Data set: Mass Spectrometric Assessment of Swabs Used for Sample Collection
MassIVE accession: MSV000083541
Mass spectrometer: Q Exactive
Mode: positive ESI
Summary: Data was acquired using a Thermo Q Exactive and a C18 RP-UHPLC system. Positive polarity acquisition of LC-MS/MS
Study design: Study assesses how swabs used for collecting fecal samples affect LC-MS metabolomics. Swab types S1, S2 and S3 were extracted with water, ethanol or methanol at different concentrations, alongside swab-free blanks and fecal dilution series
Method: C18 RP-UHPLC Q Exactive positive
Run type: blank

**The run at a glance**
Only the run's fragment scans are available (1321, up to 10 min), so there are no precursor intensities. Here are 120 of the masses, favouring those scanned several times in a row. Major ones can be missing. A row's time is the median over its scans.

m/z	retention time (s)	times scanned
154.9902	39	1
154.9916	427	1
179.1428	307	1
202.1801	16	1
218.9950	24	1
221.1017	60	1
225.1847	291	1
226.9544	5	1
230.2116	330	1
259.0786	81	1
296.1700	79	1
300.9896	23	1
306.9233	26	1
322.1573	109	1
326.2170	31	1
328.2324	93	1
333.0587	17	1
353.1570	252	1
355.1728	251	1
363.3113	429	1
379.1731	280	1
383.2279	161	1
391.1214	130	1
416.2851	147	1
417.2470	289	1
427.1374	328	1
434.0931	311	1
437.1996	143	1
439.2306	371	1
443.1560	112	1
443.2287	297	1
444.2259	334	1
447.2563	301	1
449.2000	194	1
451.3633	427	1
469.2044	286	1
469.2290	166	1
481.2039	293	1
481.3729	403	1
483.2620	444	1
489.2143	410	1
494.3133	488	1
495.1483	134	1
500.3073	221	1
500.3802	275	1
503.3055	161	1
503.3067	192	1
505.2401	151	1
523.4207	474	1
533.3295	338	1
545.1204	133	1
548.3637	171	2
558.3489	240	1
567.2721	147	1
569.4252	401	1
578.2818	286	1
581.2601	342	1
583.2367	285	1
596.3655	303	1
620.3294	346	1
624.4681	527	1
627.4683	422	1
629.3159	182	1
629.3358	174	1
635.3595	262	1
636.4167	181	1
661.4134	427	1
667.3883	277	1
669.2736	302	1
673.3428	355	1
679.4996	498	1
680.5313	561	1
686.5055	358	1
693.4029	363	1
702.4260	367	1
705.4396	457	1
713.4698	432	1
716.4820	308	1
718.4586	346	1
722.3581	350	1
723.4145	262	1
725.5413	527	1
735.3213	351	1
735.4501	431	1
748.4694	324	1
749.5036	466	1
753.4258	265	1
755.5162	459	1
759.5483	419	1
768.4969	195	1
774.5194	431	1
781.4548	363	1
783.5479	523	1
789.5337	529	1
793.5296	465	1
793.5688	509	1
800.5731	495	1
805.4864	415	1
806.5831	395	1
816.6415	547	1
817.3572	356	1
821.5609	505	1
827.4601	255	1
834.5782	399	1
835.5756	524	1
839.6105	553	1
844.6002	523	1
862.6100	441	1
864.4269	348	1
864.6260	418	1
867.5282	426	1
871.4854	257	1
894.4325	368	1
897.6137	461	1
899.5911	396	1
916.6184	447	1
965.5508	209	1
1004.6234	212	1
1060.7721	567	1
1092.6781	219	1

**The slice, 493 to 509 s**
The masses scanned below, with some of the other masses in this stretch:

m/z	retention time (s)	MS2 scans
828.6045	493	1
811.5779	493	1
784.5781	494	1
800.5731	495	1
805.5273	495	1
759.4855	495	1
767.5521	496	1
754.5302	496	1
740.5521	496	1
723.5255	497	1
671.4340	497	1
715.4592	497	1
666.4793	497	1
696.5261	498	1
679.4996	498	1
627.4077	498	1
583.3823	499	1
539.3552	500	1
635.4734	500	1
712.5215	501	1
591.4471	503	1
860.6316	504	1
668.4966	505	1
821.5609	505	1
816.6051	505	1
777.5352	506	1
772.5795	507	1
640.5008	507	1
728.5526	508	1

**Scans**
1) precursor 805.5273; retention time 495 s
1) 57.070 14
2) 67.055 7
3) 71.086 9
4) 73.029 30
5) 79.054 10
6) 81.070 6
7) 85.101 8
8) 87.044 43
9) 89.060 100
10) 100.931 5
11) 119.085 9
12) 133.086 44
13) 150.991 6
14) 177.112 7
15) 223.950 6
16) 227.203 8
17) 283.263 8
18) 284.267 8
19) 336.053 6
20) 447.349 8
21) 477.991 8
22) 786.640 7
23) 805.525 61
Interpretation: [M+Na]+ of C40H78O14; a weak lead is CCCCCCCCCCCC(=O)OCCOCCOCCOCCOCCOCCOCCOCCOCCOCCOCCOC(=O)CCCCC or something close to it. This ion alone may not settle the call.

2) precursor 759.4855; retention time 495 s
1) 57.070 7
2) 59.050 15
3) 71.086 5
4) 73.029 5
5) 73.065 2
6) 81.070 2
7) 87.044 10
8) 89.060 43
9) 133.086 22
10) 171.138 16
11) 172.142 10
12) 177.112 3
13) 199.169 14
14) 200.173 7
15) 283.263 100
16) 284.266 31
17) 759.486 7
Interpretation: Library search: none. No formula scored well. Fragments with one fitting formula: 89.060 C4H9O2+, 87.044 C4H7O2+, 73.029 C3H5O2+, 59.050 C3H7O+, 57.070 C4H9+. Possible markers: 89.060 (polyethylene glycol unit).

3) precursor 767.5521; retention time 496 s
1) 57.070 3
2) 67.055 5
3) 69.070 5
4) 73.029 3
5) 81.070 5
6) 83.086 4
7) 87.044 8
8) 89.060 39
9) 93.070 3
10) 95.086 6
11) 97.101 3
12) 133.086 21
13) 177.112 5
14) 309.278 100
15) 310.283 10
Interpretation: Tentative composition C40H79O13+.
Chance of each structure for C40H78O13 [M+H]+: CCCCCCCCC=CCCCCCCCC(=O)OCCOCCOCCOCCOCCOCCOCCOCCOCCOCCOCCO (in silico), p=0.14; not listed, p=0.86

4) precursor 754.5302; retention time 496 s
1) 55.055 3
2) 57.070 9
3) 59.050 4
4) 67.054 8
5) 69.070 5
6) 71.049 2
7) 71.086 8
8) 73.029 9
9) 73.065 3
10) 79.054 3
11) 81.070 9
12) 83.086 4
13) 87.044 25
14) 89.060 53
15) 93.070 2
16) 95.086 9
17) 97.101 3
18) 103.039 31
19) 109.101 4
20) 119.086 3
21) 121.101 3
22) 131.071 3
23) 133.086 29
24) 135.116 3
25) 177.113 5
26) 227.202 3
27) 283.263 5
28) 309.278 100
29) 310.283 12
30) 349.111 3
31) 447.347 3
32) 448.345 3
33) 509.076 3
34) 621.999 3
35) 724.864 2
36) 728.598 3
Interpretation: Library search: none. Candidate ion formulas, none certain: C38H76NO13+ 0.48. Fragments with one fitting formula: 103.039 C4H7O3+, 95.086 C7H11+, 89.060 C4H9O2+, 87.044 C4H7O2+, 73.029 C3H5O2+. Possible markers: 89.060 (polyethylene glycol unit).

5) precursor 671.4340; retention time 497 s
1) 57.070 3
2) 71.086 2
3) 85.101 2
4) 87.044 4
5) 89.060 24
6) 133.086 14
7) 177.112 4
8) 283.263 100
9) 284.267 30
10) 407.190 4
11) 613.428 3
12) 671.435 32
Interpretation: Tentative composition C34H64NaO11+.
Chance of each structure for C34H64O11 [M+Na]+: CCCCCCCCC=CCCCCCCCC(=O)OCCOCCOCCOCCOCCOCCOCCOCC(=O)O (in silico), p=0.17; not listed, p=0.83

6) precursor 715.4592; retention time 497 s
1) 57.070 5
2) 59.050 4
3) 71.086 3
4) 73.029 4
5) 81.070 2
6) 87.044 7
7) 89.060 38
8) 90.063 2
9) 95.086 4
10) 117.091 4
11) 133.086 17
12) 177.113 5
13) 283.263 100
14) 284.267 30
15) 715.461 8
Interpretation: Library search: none. No formula scored well. Fragments with one fitting formula: 89.060 C4H9O2+, 87.044 C4H7O2+, 57.070 C4H9+. Possible markers: 89.060 (polyethylene glycol unit).

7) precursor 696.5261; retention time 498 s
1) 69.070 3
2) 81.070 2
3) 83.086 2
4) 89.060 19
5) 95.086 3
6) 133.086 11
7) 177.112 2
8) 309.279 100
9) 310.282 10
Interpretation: Fragments: 309.279 C20H37O2+, 89.060 C4H9O2+. [M+NH4]+ of C36H70O11; a weak lead is CCCCCCCCC=CCCCCCCCC(=O)OCCOCCOCCOCCOCCOCCOCCOCCOCCO or something close to it. Class: Fatty Acyls.

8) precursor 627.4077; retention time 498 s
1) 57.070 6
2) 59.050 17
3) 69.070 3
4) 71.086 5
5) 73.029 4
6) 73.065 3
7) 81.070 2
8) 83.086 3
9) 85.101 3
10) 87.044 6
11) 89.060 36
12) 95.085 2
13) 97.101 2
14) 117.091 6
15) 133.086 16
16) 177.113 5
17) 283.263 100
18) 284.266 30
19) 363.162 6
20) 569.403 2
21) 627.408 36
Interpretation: Tentative composition C32H60NaO10+.
Chance of each structure for C32H60O10 [M+Na]+: Tween 80, CCCCCCCCC=CCCCCCCCC(=O)OCCOCC(OCCO)C1OCC(OCCO)C1OCCO, p=0.14; CCCCCCCCC=CCCCCCCCC(=O)OCCOCCOCCOCCOCCOCCOCC(=O)O (in silico), p=0.03; not listed, p=0.83

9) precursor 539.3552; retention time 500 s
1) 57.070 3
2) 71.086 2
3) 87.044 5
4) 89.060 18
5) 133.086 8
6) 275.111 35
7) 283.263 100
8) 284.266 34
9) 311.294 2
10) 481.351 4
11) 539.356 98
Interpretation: Assigned product ions: 283.263 C18H35O2+, 275.111 C10H20NaO7+, 87.044 C4H7O2+. C28H52NaO8+; most likely C28H52O8 as [M+Na]+. No structure assigned.
Chance of each structure for C28H52O8 [M+Na]+: CCCCCCCCC=CCCCCCCCC(=O)OCCOCCOCCOCCOCC(=O)O (in silico), p=0.19; not listed, p=0.81

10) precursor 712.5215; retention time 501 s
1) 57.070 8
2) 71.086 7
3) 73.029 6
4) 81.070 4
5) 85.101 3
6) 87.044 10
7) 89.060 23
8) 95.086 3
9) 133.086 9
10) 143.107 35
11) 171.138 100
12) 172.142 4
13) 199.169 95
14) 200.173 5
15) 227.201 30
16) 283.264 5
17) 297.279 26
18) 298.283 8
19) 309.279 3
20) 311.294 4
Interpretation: Fragments: 297.279 C19H37O2+, 227.201 C14H27O2+, 199.169 C12H23O2+, 171.138 C10H19O2+, 143.107 C8H15O2+, 89.060 C4H9O2+. Tentatively CCCCCCCCCC(=O)OCCOCCOCCOCCOCCOCCOCCOCCOCCOC(=O)CCCCCCC (C36H70O12, [M+NH4]+).
Chance of each structure for C36H70O12 [M+NH4]+: CCCCCCCCCC(=O)OCCOCCOCCOCCOCCOCCOCCOCCOCCOC(=O)CCCCCCC, p=0.65; CCCCCCCCCC(=O)OCCOCCOCCOCCOCCOCCOCCOCCOCCOC(=O)C(CC)CCCC, p=0.14; CCCCCCCCCCCC(=O)OCCOCCOCCOCCOCCOCCOCCOCCOCCOC(=O)CCCCC, p=0.03; not listed, p=0.18

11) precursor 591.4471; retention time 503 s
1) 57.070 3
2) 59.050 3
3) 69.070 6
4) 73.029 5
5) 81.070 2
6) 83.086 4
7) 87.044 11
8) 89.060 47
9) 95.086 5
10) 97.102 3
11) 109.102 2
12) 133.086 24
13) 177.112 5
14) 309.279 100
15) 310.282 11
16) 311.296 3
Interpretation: Peaks explained: 309.279 C20H37O2+, 87.044 C4H7O2+, 69.070 C5H9+. Tentative composition C32H63O9+.

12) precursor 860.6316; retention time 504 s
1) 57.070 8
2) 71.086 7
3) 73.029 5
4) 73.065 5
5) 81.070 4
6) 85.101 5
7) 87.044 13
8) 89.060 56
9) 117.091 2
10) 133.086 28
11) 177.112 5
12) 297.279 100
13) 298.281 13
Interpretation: C43H90NO15+; most likely C43H86O15 as [M+NH4]+. No structure assigned.
Chance of each structure for C43H86O15 [M+NH4]+: CCCCCCCCCCCCCCCCC(=O)OCCOCCOCCOCCOCCOCCOCCOCCOCCOCCOCCOCCOCCO (in silico), p=0.18; not listed, p=0.82

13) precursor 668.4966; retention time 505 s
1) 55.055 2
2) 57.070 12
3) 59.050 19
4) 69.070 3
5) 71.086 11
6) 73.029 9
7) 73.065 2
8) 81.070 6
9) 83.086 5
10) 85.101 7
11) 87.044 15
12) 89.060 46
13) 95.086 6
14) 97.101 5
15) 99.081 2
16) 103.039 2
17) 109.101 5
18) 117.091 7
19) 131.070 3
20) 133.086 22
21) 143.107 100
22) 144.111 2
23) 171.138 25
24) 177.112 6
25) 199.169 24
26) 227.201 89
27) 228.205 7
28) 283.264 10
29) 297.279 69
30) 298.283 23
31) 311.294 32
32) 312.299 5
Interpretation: C34H70NO11+; most likely C34H66O11 as [M+NH4]+. No structure assigned. This scan alone may not settle the call.
Chance of each structure for C34H66O11 [M+NH4]+: CCCCCCCCCC(=O)OCCOCCOCCOCCOCCOCCOCCOCCOC(=O)CCCCCCC, p=0.37; CCCCCCCCCC(=O)OCCOCCOCCOCCOCCOCCOCCOCCOC(=O)C(CC)CCCC, p=0.13; not listed, p=0.50

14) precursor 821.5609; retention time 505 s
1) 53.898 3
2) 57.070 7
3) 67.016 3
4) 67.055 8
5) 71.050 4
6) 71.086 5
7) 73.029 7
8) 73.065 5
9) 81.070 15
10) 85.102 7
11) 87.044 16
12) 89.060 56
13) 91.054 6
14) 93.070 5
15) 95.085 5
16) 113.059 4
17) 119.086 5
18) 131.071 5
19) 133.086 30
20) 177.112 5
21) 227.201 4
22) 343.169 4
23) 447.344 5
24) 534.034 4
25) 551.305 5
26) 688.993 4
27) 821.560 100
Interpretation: C41H82NaO14+; most likely C41H82O14 as [M+Na]+. No structure assigned. This ion alone may not settle the call.

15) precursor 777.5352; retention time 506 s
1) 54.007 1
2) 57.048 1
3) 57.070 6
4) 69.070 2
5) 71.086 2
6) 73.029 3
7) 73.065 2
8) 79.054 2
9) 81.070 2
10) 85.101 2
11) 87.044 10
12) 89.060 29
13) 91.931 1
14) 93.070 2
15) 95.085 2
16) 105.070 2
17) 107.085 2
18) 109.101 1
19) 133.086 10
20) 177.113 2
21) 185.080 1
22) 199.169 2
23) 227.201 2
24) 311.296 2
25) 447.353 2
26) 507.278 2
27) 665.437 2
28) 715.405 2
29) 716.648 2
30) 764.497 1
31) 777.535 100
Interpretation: C39H78NaO13+; most likely C39H78O13 as [M+Na]+. No structure assigned. This ion alone may not settle the call.

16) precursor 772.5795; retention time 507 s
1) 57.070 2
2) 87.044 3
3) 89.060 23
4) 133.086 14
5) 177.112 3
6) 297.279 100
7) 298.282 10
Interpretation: Comes out with scan 15, and together they fit one molecule, C39H78O13, as [M+Na]+ there and [M+NH4]+ here. So this ion is probably C39H82NO13+.
Chance of each structure for C39H78O13 [M+NH4]+: CCCCCCCCCCCCCCCCC(=O)OCCOCCOCCOCCOCCOCCOCCOCCOCCOCCOCCO (in silico), p=0.19; not listed, p=0.81

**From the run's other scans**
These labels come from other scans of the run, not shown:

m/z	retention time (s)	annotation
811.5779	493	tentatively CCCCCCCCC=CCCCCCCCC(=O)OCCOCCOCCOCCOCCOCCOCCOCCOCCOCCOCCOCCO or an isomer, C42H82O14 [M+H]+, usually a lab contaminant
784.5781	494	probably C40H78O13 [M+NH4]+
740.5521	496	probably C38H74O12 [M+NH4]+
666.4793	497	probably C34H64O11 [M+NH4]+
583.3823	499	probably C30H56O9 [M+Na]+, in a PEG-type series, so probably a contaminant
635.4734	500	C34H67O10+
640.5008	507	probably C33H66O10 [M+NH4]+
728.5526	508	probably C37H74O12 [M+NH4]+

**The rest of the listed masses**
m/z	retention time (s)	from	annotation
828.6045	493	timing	probably [M+NH4]+ of the molecule that gives 811.5779 (C42H82O14), usually a lab contaminant
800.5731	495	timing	probably [M+NH4]+ of the molecule that gives 805.5273 (C40H78O14), usually a lab contaminant
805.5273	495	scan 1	tentatively CCCCCCCCCCCC(=O)OCCOCCOCCOCCOCCOCCOCCOCCOCCOCCOCCOC(=O)CCCCC or an isomer, C40H78O14 [M+Na]+, usually a lab contaminant
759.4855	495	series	likely an ethoxylated polymer, one of a series with steps of C2H4O
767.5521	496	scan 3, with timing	probably [M+H]+ of the molecule that gives 784.5781 (C40H78O13)
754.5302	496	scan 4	unlabelled
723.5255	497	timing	probably [M+H]+ of the molecule that gives 740.5521 (C38H74O12)
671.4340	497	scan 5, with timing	probably [M+Na]+ of the molecule that gives 666.4793 (C34H64O11)
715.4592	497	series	likely an ethoxylated polymer, one of a series with steps of C2H4O
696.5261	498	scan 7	tentatively CCCCCCCCC=CCCCCCCCC(=O)OCCOCCOCCOCCOCCOCCOCCOCCOCCO or an isomer, C36H70O11 [M+NH4]+, usually a lab contaminant
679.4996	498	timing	probably [M+H]+ of the molecule that gives 696.5261 (C36H70O11), usually a lab contaminant
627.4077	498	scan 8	tentatively C32H60NaO10+, in a PEG-type series, so probably a contaminant
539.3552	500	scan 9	probably C28H52O8 [M+Na]+, in a PEG-type series, so probably a contaminant
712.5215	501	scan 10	tentatively CCCCCCCCCC(=O)OCCOCCOCCOCCOCCOCCOCCOCCOCCOC(=O)CCCCCCC, C36H70O12 [M+NH4]+, usually a lab contaminant
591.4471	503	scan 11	tentatively C32H63O9+
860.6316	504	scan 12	probably C43H86O15 [M+NH4]+
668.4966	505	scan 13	probably C34H66O11 [M+NH4]+
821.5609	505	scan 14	probably C41H82O14 [M+Na]+
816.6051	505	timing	probably [M+NH4]+ of the molecule that gives 821.5609 (C41H82O14)
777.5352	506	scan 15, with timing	probably [M+Na]+ of the molecule that gives 772.5795 (C39H78O13)
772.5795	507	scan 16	probably C39H78O13 [M+NH4]+

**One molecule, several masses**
- At 493 s, 2 masses probably come from one molecule, tentatively CCCCCCCCC=CCCCCCCCC(=O)OCCOCCOCCOCCOCCOCCOCCOCCOCCOCCOCCOCCO or an isomer (C42H82O14), usually a lab contaminant: 811.5779 [M+H]+ and 828.6045 [M+NH4]+.
- At 494 s, 2 masses probably come from one molecule, C40H78O13: 784.5781 [M+NH4]+ and 767.5521 [M+H]+.
- At 495 s, 2 masses probably come from one molecule, tentatively CCCCCCCCCCCC(=O)OCCOCCOCCOCCOCCOCCOCCOCCOCCOCCOCCOC(=O)CCCCC or an isomer (C40H78O14), usually a lab contaminant: 805.5273 [M+Na]+ and 800.5731 [M+NH4]+.
- At 496 s, 2 masses probably come from one molecule, C38H74O12: 740.5521 [M+NH4]+ and 723.5255 [M+H]+.
- At 497 s, 2 masses probably come from one molecule, C34H64O11: 666.4793 [M+NH4]+ and 671.4340 [M+Na]+.
- At 498 s, 2 masses probably come from one molecule, tentatively CCCCCCCCC=CCCCCCCCC(=O)OCCOCCOCCOCCOCCOCCOCCOCCOCCO or an isomer (C36H70O11), usually a lab contaminant: 696.5261 [M+NH4]+ and 679.4996 [M+H]+.
- At 505 s, 2 masses probably come from one molecule, C41H82O14: 821.5609 [M+Na]+ and 816.6051 [M+NH4]+.
- At 507 s, 2 masses probably come from one molecule, C39H78O13: 772.5795 [M+NH4]+ and 777.5352 [M+Na]+.